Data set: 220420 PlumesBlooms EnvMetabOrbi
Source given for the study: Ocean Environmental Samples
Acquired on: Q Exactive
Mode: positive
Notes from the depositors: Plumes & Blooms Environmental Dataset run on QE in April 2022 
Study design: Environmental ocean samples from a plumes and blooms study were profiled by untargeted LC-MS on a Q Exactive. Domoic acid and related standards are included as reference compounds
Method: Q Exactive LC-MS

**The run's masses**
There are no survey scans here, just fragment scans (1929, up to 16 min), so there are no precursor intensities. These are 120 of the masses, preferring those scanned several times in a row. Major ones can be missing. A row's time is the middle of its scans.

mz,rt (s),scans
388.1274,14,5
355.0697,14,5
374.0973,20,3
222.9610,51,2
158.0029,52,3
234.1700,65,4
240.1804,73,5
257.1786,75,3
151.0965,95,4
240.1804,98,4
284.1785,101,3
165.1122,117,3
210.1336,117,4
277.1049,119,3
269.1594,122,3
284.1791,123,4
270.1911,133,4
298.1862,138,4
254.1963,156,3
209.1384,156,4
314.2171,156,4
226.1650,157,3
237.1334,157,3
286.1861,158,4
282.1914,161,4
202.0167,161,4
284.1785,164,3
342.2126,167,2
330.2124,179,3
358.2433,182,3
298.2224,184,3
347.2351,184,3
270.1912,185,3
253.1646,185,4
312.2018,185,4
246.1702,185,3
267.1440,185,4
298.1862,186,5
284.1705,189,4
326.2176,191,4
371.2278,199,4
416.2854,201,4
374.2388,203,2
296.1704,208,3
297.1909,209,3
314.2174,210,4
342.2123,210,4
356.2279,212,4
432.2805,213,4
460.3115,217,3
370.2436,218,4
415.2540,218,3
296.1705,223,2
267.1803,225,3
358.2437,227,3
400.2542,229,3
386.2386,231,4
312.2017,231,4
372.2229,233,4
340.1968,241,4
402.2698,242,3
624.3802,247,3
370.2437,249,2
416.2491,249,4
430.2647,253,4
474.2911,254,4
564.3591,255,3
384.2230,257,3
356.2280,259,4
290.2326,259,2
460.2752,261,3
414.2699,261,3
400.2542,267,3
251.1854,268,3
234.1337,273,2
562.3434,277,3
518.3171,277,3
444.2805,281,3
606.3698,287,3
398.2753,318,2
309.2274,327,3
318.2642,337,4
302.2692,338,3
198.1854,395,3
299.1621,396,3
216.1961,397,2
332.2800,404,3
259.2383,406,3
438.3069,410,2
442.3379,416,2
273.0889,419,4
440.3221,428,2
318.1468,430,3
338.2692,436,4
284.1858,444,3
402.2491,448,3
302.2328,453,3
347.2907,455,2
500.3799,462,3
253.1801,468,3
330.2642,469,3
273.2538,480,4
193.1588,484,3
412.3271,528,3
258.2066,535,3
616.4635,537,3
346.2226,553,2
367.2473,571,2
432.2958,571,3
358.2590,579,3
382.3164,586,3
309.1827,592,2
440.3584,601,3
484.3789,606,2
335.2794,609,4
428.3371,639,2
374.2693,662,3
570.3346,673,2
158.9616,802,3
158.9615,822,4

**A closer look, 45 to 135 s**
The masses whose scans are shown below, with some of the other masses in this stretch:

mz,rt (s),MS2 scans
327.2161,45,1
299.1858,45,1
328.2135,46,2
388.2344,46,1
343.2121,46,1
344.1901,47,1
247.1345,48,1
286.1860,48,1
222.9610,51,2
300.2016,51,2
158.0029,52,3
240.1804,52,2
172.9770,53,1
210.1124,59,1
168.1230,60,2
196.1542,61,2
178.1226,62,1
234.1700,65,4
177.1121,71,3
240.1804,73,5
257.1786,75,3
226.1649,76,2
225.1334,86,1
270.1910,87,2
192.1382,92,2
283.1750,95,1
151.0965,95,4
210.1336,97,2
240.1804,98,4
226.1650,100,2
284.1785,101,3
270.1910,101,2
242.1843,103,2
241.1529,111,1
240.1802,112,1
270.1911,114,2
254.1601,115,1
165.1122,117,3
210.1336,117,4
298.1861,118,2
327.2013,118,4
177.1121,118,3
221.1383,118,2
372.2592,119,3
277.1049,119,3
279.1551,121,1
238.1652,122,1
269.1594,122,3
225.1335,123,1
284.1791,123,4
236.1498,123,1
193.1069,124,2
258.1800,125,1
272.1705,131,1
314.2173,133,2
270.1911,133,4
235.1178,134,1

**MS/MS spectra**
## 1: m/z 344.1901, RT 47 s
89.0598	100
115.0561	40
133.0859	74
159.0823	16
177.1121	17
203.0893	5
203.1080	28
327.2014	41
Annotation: Small ions: 89.0598 C4H9O2+. Formula: undetermined. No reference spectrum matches.

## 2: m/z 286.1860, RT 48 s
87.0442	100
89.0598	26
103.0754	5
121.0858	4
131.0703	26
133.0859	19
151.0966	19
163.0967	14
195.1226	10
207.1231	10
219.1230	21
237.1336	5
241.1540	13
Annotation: C11H28NO7+; most likely C11H24O7 as [M+NH4]+. No structure assigned. Estimated probability 0.86. Likely class: Organooxygen compounds.
Ranked candidates for C11H24O7 [M+NH4]+: COC(O)COCCOCCOCCOCCO: 0.12 | something else: 0.88
Annotated peaks: 87.0442 = C4H7O2+ | 89.0598 = C4H9O2+ | 103.0754 = C5H11O2+ | 121.0858 = C5H13O3+ | 131.0703 = C6H11O3+ | 151.0966 = C6H15O4+ | 195.1226 = C8H19O5+ loss of C3H9NO2 | 207.1231 = C9H19O5+ | 219.1230 = C10H19O5+ | 237.1336 = C10H21O6+

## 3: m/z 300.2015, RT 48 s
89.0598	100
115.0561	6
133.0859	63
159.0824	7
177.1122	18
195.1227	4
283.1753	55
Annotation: [M+NH4]+ of C12H26O7: Hexaethylene glycol, OCCOCCOCCOCCOCCOCCO. Estimated probability 0.94. Likely class: Organooxygen compounds.
Ranked candidates for C12H26O7 [M+NH4]+: Hexaethylene glycol, OCCOCCOCCOCCOCCOCCO: 0.94 | something else: 0.06
Annotated peaks: 89.0598 = C4H9O2+ (*CCOCCO) | 195.1227 = C8H19O5+ (*OCCOCCOCCOCCO) | 283.1753 = C12H27O7+ loss of NH3

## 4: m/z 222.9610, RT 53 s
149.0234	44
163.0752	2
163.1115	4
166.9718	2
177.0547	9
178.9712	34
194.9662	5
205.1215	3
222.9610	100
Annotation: Neutral losses: CO to 194.9662, CO2 to 178.9712. Formula: undetermined. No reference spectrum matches.

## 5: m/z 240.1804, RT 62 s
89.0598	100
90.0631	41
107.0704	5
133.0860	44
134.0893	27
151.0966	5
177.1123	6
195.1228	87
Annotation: Tentatively 3,6,9,12-Tetraoxatetradecan-1-ol, CCOCCOCCOCCOCCO (C10H22O5, [M+NH4]+). Estimated probability 0.62. Likely class: Organooxygen compounds.
Ranked candidates for C10H22O5 [M+NH4]+: 3,6,9,12-Tetraoxatetradecan-1-ol, CCOCCOCCOCCOCCO: 0.62 | something else: 0.38
Annotated peaks: 89.0598 = C4H9O2+ | 107.0704 = C4H11O3+ | 151.0966 = C6H15O4+ loss of C4H11NO | 177.1123 = C8H17O4+ | 195.1228 = C8H19O5+ loss of C2H7N

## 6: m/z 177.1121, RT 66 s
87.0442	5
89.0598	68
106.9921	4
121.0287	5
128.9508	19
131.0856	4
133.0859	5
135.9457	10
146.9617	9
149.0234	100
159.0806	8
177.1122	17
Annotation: The ion is C8H17O4+. Some main peaks are unassigned, so the spectrum may be mixed.

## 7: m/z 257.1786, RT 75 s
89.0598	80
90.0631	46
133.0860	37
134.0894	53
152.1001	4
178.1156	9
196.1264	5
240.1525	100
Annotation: Neutral losses: NH3 to 240.1525. Formula: undetermined. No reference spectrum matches.

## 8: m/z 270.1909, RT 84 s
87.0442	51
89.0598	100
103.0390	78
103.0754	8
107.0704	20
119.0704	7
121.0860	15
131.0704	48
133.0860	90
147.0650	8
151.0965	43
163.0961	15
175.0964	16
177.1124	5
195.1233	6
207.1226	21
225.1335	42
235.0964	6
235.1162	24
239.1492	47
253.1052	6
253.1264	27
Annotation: Neutral losses: CH5N to 239.1492, C2H7N to 225.1335. Small ions: 151.0965 C6H15O4+, 121.0860 C5H13O3+, 107.0704 C4H11O3+. Formula: undetermined. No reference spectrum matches.

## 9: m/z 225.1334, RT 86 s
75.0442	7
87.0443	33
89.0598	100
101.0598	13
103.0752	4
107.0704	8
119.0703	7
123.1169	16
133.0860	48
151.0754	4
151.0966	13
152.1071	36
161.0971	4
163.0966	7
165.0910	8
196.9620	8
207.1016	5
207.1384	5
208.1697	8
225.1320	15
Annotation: Best ion formula, uncertain: C9H21O6+. Estimated probability 0.84.
Annotated peaks: 75.0442 = C3H7O2+ | 87.0443 = C4H7O2+ | 89.0598 = C4H9O2+ | 101.0598 = C5H9O2+ | 103.0752 = C5H11O2+ | 107.0704 = C4H11O3+ | 119.0703 = C5H11O3+ | 151.0966 = C6H15O4+ loss of C3H6O2 | 163.0966 = C7H15O4+ loss of C2H6O2 | 225.1320 = precursor

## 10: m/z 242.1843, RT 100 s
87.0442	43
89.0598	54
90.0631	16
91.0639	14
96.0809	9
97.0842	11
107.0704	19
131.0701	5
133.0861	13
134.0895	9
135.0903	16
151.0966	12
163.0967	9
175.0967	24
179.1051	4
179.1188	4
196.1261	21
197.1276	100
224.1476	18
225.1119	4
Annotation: Neutral losses: C2H7N to 197.1276. Small ions: 89.0598 C4H9O2+. Formula: undetermined. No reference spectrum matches.

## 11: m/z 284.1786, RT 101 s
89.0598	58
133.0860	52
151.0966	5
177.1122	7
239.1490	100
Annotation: C12H27O7+; most likely C12H26O7 as [M+H]+. No structure assigned. The selected precursor is its M+1 isotope peak. Estimated probability 0.78.

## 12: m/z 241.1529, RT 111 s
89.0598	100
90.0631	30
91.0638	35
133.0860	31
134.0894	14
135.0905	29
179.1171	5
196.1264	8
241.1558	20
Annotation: C12H21N2O3+; most likely C12H20N2O3 as [M+H]+. No structure assigned. Estimated probability 0.78.
Annotated peaks: 179.1171 = C10H15N2O+ loss of C2H6O2 | 241.1558 = precursor

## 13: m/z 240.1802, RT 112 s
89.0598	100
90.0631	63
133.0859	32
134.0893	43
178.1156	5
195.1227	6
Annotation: The ion is C10H26NO5+. This scan alone may not settle the call. Some main peaks are unassigned, so the spectrum may be mixed.

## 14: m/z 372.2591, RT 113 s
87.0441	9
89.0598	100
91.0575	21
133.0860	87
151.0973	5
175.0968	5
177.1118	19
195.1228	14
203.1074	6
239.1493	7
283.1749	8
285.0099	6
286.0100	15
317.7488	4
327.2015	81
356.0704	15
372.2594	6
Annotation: C16H38NO8+; most likely C16H34O8 as [M+NH4]+. No structure assigned. Estimated probability 0.93.
Ranked candidates for C16H34O8 [M+NH4]+: CCOCCOCCOCCOCCOCCOCCOCCO: 0.18 | CC(C)(C)OOCCOCCOCCOCCOCCOCCO (in silico): 0.09 | something else: 0.73
Annotated peaks: 87.0441 = C4H7O2+ | 89.0598 = C4H9O2+ | 151.0973 = C6H15O4+ | 175.0968 = C8H15O4+ | 177.1118 = C8H17O4+ | 195.1228 = C8H19O5+ | 203.1074 = C13H15O2+ | 239.1493 = C10H23O6+ | 283.1749 = C12H27O7+ loss of C4H11NO | 327.2015 = C14H31O8+ loss of C2H7N | 372.2594 = precursor

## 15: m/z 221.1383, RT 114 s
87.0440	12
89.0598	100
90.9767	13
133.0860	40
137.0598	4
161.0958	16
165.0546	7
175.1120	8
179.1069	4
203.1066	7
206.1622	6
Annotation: C10H21O5+; most likely C10H20O5 as [M+H]+. No structure assigned. Estimated probability 0.89. Likely class: Organooxygen compounds.
Ranked candidates: 15-Crown-5, C1COCCOCCOCCOCCO1 as [M+H]+: 0.36 | pentaethylene glycol, OCCOCCOCCOCCOCCO as [M+H-H2O]+: 0.20 | 1,2,5,8,11-pentaoxacyclopentadecane, C1CCOOCCOCCOCCOC1 as [M+H]+: 0.05 | something else: 0.39
Annotated peaks: 87.0440 = C4H7O2+ | 89.0598 = C4H9O2+ | 137.0598 = C8H9O2+

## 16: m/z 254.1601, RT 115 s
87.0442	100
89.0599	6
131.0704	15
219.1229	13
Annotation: The ion is C10H24NO6+. Estimated probability 1.00.
Annotated peaks: 87.0442 = C4H7O2+ | 89.0599 = C4H9O2+ | 131.0704 = C6H11O3+ | 219.1229 = C10H19O5+ loss of H2O + NH3

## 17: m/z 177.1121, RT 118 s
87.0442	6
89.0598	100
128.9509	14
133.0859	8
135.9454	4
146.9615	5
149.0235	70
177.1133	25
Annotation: The ion is C8H17O4+. Estimated probability 0.98.
Annotated peaks: 87.0442 = C4H7O2+ loss of C4H10O2 | 89.0598 = C4H9O2+ loss of C4H8O2 | 177.1133 = precursor

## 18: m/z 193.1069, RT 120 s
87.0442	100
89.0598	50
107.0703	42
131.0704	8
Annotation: C8H17O5+; most likely C8H16O5 as [M+H]+. No structure assigned. Estimated probability 0.95.
Annotated peaks: 87.0442 = C4H7O2+ | 89.0598 = C4H9O2+ | 107.0703 = C4H11O3+ loss of C4H6O2 | 131.0704 = C6H11O3+ loss of C2H6O2

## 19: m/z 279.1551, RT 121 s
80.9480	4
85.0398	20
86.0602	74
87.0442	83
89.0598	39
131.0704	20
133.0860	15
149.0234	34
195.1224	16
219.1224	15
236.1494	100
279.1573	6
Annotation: Best ion formula, uncertain: C11H23N2O6+. Estimated probability 0.82. Likely class: Carboxylic acids and derivatives.
Annotated peaks: 85.0398 = C3H5N2O+ | 86.0602 = C4H8NO+ | 87.0442 = C4H7O2+ | 89.0598 = C4H9O2+ | 131.0704 = C6H11O3+ | 149.0234 = C8H5O3+ | 195.1224 = C8H19O5+ loss of C3H4N2O | 219.1224 = C10H19O5+ loss of CH4N2O | 236.1494 = C10H22NO5+ loss of HNCO | 279.1573 = precursor

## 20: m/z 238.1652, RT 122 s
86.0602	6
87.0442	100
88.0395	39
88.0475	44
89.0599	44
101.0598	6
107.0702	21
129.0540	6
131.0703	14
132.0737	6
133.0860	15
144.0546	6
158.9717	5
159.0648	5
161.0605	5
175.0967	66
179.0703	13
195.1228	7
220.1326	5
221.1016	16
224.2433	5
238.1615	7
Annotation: Appears at about the same time as scan 15, and together they fit one molecule, C10H20O5, as [M+H]+ there and [M+NH4]+ here. That would make the ion C10H24NO5+.
Annotated peaks: 87.0442 = C4H7O2+ | 89.0599 = C4H9O2+ | 101.0598 = C5H9O2+ | 107.0702 = C4H11O3+ | 129.0540 = C6H9O3+ | 175.0967 = C8H15O4+ | 195.1228 = C8H19O5+ loss of C2H5N

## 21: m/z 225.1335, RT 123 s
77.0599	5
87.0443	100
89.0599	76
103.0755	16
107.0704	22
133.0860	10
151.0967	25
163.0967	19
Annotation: [M+H]+ of C9H20O6, probably 2-[2-[2-(2-hydroxyethoxymethoxy)ethoxy]ethoxy]ethanol, OCCOCCOCCOCOCCO. Estimated probability 0.74. Likely class: Organooxygen compounds.
Ranked candidates for C9H20O6 [M+H]+: 2-[2-[2-(2-hydroxyethoxymethoxy)ethoxy]ethoxy]ethanol, OCCOCCOCCOCOCCO: 0.74 | 2-[2-[2-[2-(hydroxymethoxy)ethoxy]ethoxy]ethoxy]ethanol, OCCOCCOCCOCCOCO: 0.03 | something else: 0.23
Annotated peaks: 77.0599 = C3H9O2+ | 87.0443 = C4H7O2+ | 89.0599 = C4H9O2+ (*CCOCCO) | 103.0755 = C5H11O2+ | 107.0704 = C4H11O3+ | 151.0967 = C6H15O4+ loss of C3H6O2 | 163.0967 = C7H15O4+ loss of C2H6O2

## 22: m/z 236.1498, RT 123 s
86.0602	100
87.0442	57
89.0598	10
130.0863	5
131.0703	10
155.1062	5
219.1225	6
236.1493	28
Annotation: C10H22NO5+; most likely C10H21NO5 as [M+H]+. No structure assigned. Estimated probability 0.97.
Ranked candidates for C10H21NO5 [M+H]+: 2-[2-(2-hydroxyethoxy)ethoxy]ethyl 4-aminobutanoate, NCCCC(=O)OCCOCCOCCO: 0.48 | 4-[2-[2-(2-hydroxyethoxy)ethoxy]ethoxy]butanamide, NC(=O)CCCOCCOCCOCCO: 0.04 | something else: 0.48
Annotated peaks: 86.0602 = C4H8NO+ | 87.0442 = C4H7O2+ | 89.0598 = C4H9O2+ | 130.0863 = C6H12NO2+ | 131.0703 = C6H11O3+ | 155.1062 = C9H15O2+ | 219.1225 = C10H19O5+ loss of NH3 | 236.1493 = precursor

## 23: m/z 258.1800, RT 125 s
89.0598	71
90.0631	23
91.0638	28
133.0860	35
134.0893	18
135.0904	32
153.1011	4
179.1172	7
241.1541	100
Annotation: Neutral losses: NH3 to 241.1541. Small ions: 89.0598 C4H9O2+. Formula: undetermined. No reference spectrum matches.

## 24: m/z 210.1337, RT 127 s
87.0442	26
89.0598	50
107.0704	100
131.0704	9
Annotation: The ion is C8H20NO5+. Estimated probability 1.00.
Annotated peaks: 87.0442 = C4H7O2+ | 89.0598 = C4H9O2+ | 107.0704 = C4H11O3+ | 131.0704 = C6H11O3+

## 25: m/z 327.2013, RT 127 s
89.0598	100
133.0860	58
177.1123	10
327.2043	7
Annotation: [M+H]+ of C14H30O8: heptaethylene glycol, OCCOCCOCCOCCOCCOCCOCCO. Estimated probability 0.98. Likely class: Organooxygen compounds.
Ranked candidates for C14H30O8 [M+H]+: heptaethylene glycol, OCCOCCOCCOCCOCCOCCOCCO: 0.98 | something else: 0.02
Annotated peaks: 89.0598 = C4H9O2+ (*CCOCCO) | 177.1123 = C8H17O4+ (*CCOCCOCCOCCO) | 327.2043 = precursor

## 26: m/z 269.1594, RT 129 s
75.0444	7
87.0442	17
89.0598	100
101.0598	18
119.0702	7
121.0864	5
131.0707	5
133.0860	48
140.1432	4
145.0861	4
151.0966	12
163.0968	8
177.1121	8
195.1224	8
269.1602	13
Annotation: C11H25O7+; most likely C11H24O7 as [M+H]+. No structure assigned. Estimated probability 0.97.
Annotated peaks: 75.0444 = C3H7O2+ | 87.0442 = C4H7O2+ | 89.0598 = C4H9O2+ | 101.0598 = C5H9O2+ | 119.0702 = C5H11O3+ | 121.0864 = C5H13O3+ | 131.0707 = C6H11O3+ | 145.0861 = C7H13O3+ | 151.0966 = C6H15O4+ | 163.0968 = C7H15O4+ | 177.1121 = C8H17O4+ loss of C3H8O3 | 195.1224 = C8H19O5+ loss of C3H6O2 | 269.1602 = precursor

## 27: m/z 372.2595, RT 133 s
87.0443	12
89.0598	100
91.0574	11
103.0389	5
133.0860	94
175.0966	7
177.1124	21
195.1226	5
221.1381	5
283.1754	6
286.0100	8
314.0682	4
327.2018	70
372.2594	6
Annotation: C16H38NO8+; most likely C16H34O8 as [M+NH4]+. No structure assigned. Estimated probability 0.86. Likely class: Organooxygen compounds.
Annotated peaks: 87.0443 = C4H7O2+ | 89.0598 = C4H9O2+ | 103.0389 = C4H7O3+ | 175.0966 = C8H15O4+ | 177.1124 = C8H17O4+ | 195.1226 = C8H19O5+ | 283.1754 = C12H27O7+ loss of C4H11NO | 327.2018 = C14H31O8+ loss of C2H7N | 372.2594 = precursor

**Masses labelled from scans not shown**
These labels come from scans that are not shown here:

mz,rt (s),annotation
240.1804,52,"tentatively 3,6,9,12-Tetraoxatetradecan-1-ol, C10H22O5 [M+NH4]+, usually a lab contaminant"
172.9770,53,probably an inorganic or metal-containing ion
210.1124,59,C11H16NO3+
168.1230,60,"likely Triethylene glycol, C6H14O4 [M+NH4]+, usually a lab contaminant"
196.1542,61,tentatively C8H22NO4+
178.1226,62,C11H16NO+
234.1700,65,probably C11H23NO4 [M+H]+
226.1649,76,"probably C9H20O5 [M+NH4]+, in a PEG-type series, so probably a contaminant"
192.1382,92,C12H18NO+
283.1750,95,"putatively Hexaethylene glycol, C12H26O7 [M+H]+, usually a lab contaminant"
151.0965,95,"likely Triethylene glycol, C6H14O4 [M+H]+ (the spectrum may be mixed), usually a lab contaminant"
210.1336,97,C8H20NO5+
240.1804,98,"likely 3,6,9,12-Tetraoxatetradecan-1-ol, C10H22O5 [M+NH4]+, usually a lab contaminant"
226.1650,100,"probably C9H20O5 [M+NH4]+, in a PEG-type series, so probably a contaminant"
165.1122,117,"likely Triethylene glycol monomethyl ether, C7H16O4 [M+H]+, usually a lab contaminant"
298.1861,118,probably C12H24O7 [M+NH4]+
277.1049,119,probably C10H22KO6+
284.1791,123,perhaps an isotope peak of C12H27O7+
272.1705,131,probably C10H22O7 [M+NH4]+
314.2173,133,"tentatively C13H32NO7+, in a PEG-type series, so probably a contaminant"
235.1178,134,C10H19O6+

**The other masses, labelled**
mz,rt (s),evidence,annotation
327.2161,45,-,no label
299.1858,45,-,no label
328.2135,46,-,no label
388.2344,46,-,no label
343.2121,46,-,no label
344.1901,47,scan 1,no label
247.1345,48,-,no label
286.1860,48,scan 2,probably C11H24O7 [M+NH4]+
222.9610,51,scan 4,no label
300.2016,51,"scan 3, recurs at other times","Hexaethylene glycol, C12H26O7 [M+NH4]+, usually a lab contaminant (perhaps background, or a peak's tail)"
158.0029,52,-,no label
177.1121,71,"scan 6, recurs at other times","probably C8H17O4+ (the spectrum may be mixed) (perhaps background, or a peak's tail)"
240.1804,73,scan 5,"tentatively 3,6,9,12-Tetraoxatetradecan-1-ol, C10H22O5 [M+NH4]+, usually a lab contaminant"
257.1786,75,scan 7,no label
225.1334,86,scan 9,tentatively C9H21O6+
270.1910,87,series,"likely a PEG-type polymer or detergent, in a series with steps of C2H4O"
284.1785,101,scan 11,perhaps an isotope peak of C12H27O7+
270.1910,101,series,"likely a PEG-type polymer or detergent, in a series with steps of C2H4O"
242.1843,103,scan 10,no label
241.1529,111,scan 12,probably C12H20N2O3 [M+H]+
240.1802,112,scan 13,probably C10H26NO5+ (the spectrum may be mixed)
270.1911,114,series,"likely a PEG-type polymer or detergent, in a series with steps of C2H4O"
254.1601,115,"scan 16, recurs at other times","C10H24NO6+ (perhaps background, or a peak's tail)"
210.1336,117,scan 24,C8H20NO5+
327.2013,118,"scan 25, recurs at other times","heptaethylene glycol, C14H30O8 [M+H]+, usually a lab contaminant (perhaps background, or a peak's tail)"
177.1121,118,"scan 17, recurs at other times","C8H17O4+ (perhaps background, or a peak's tail)"
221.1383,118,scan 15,probably C10H20O5 [M+H]+
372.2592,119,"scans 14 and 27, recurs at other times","probably C16H34O8 [M+NH4]+ (perhaps background, or a peak's tail)"
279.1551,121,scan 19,tentatively C11H23N2O6+
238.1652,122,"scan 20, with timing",probably [M+NH4]+ of the molecule that gives 221.1383 (C10H20O5)
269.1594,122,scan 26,probably C11H24O7 [M+H]+
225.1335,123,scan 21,"likely 2-[2-[2-(2-hydroxyethoxymethoxy)ethoxy]ethoxy]ethanol, C9H20O6 [M+H]+, usually a lab contaminant"
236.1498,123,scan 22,probably C10H21NO5 [M+H]+
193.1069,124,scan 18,probably C8H16O5 [M+H]+
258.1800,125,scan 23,no label
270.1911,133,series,"likely a PEG-type polymer or detergent, in a series with steps of C2H4O"

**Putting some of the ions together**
- At 118 s, 2 masses probably come from one molecule, C10H20O5: 221.1383 [M+H]+ and 238.1652 [M+NH4]+.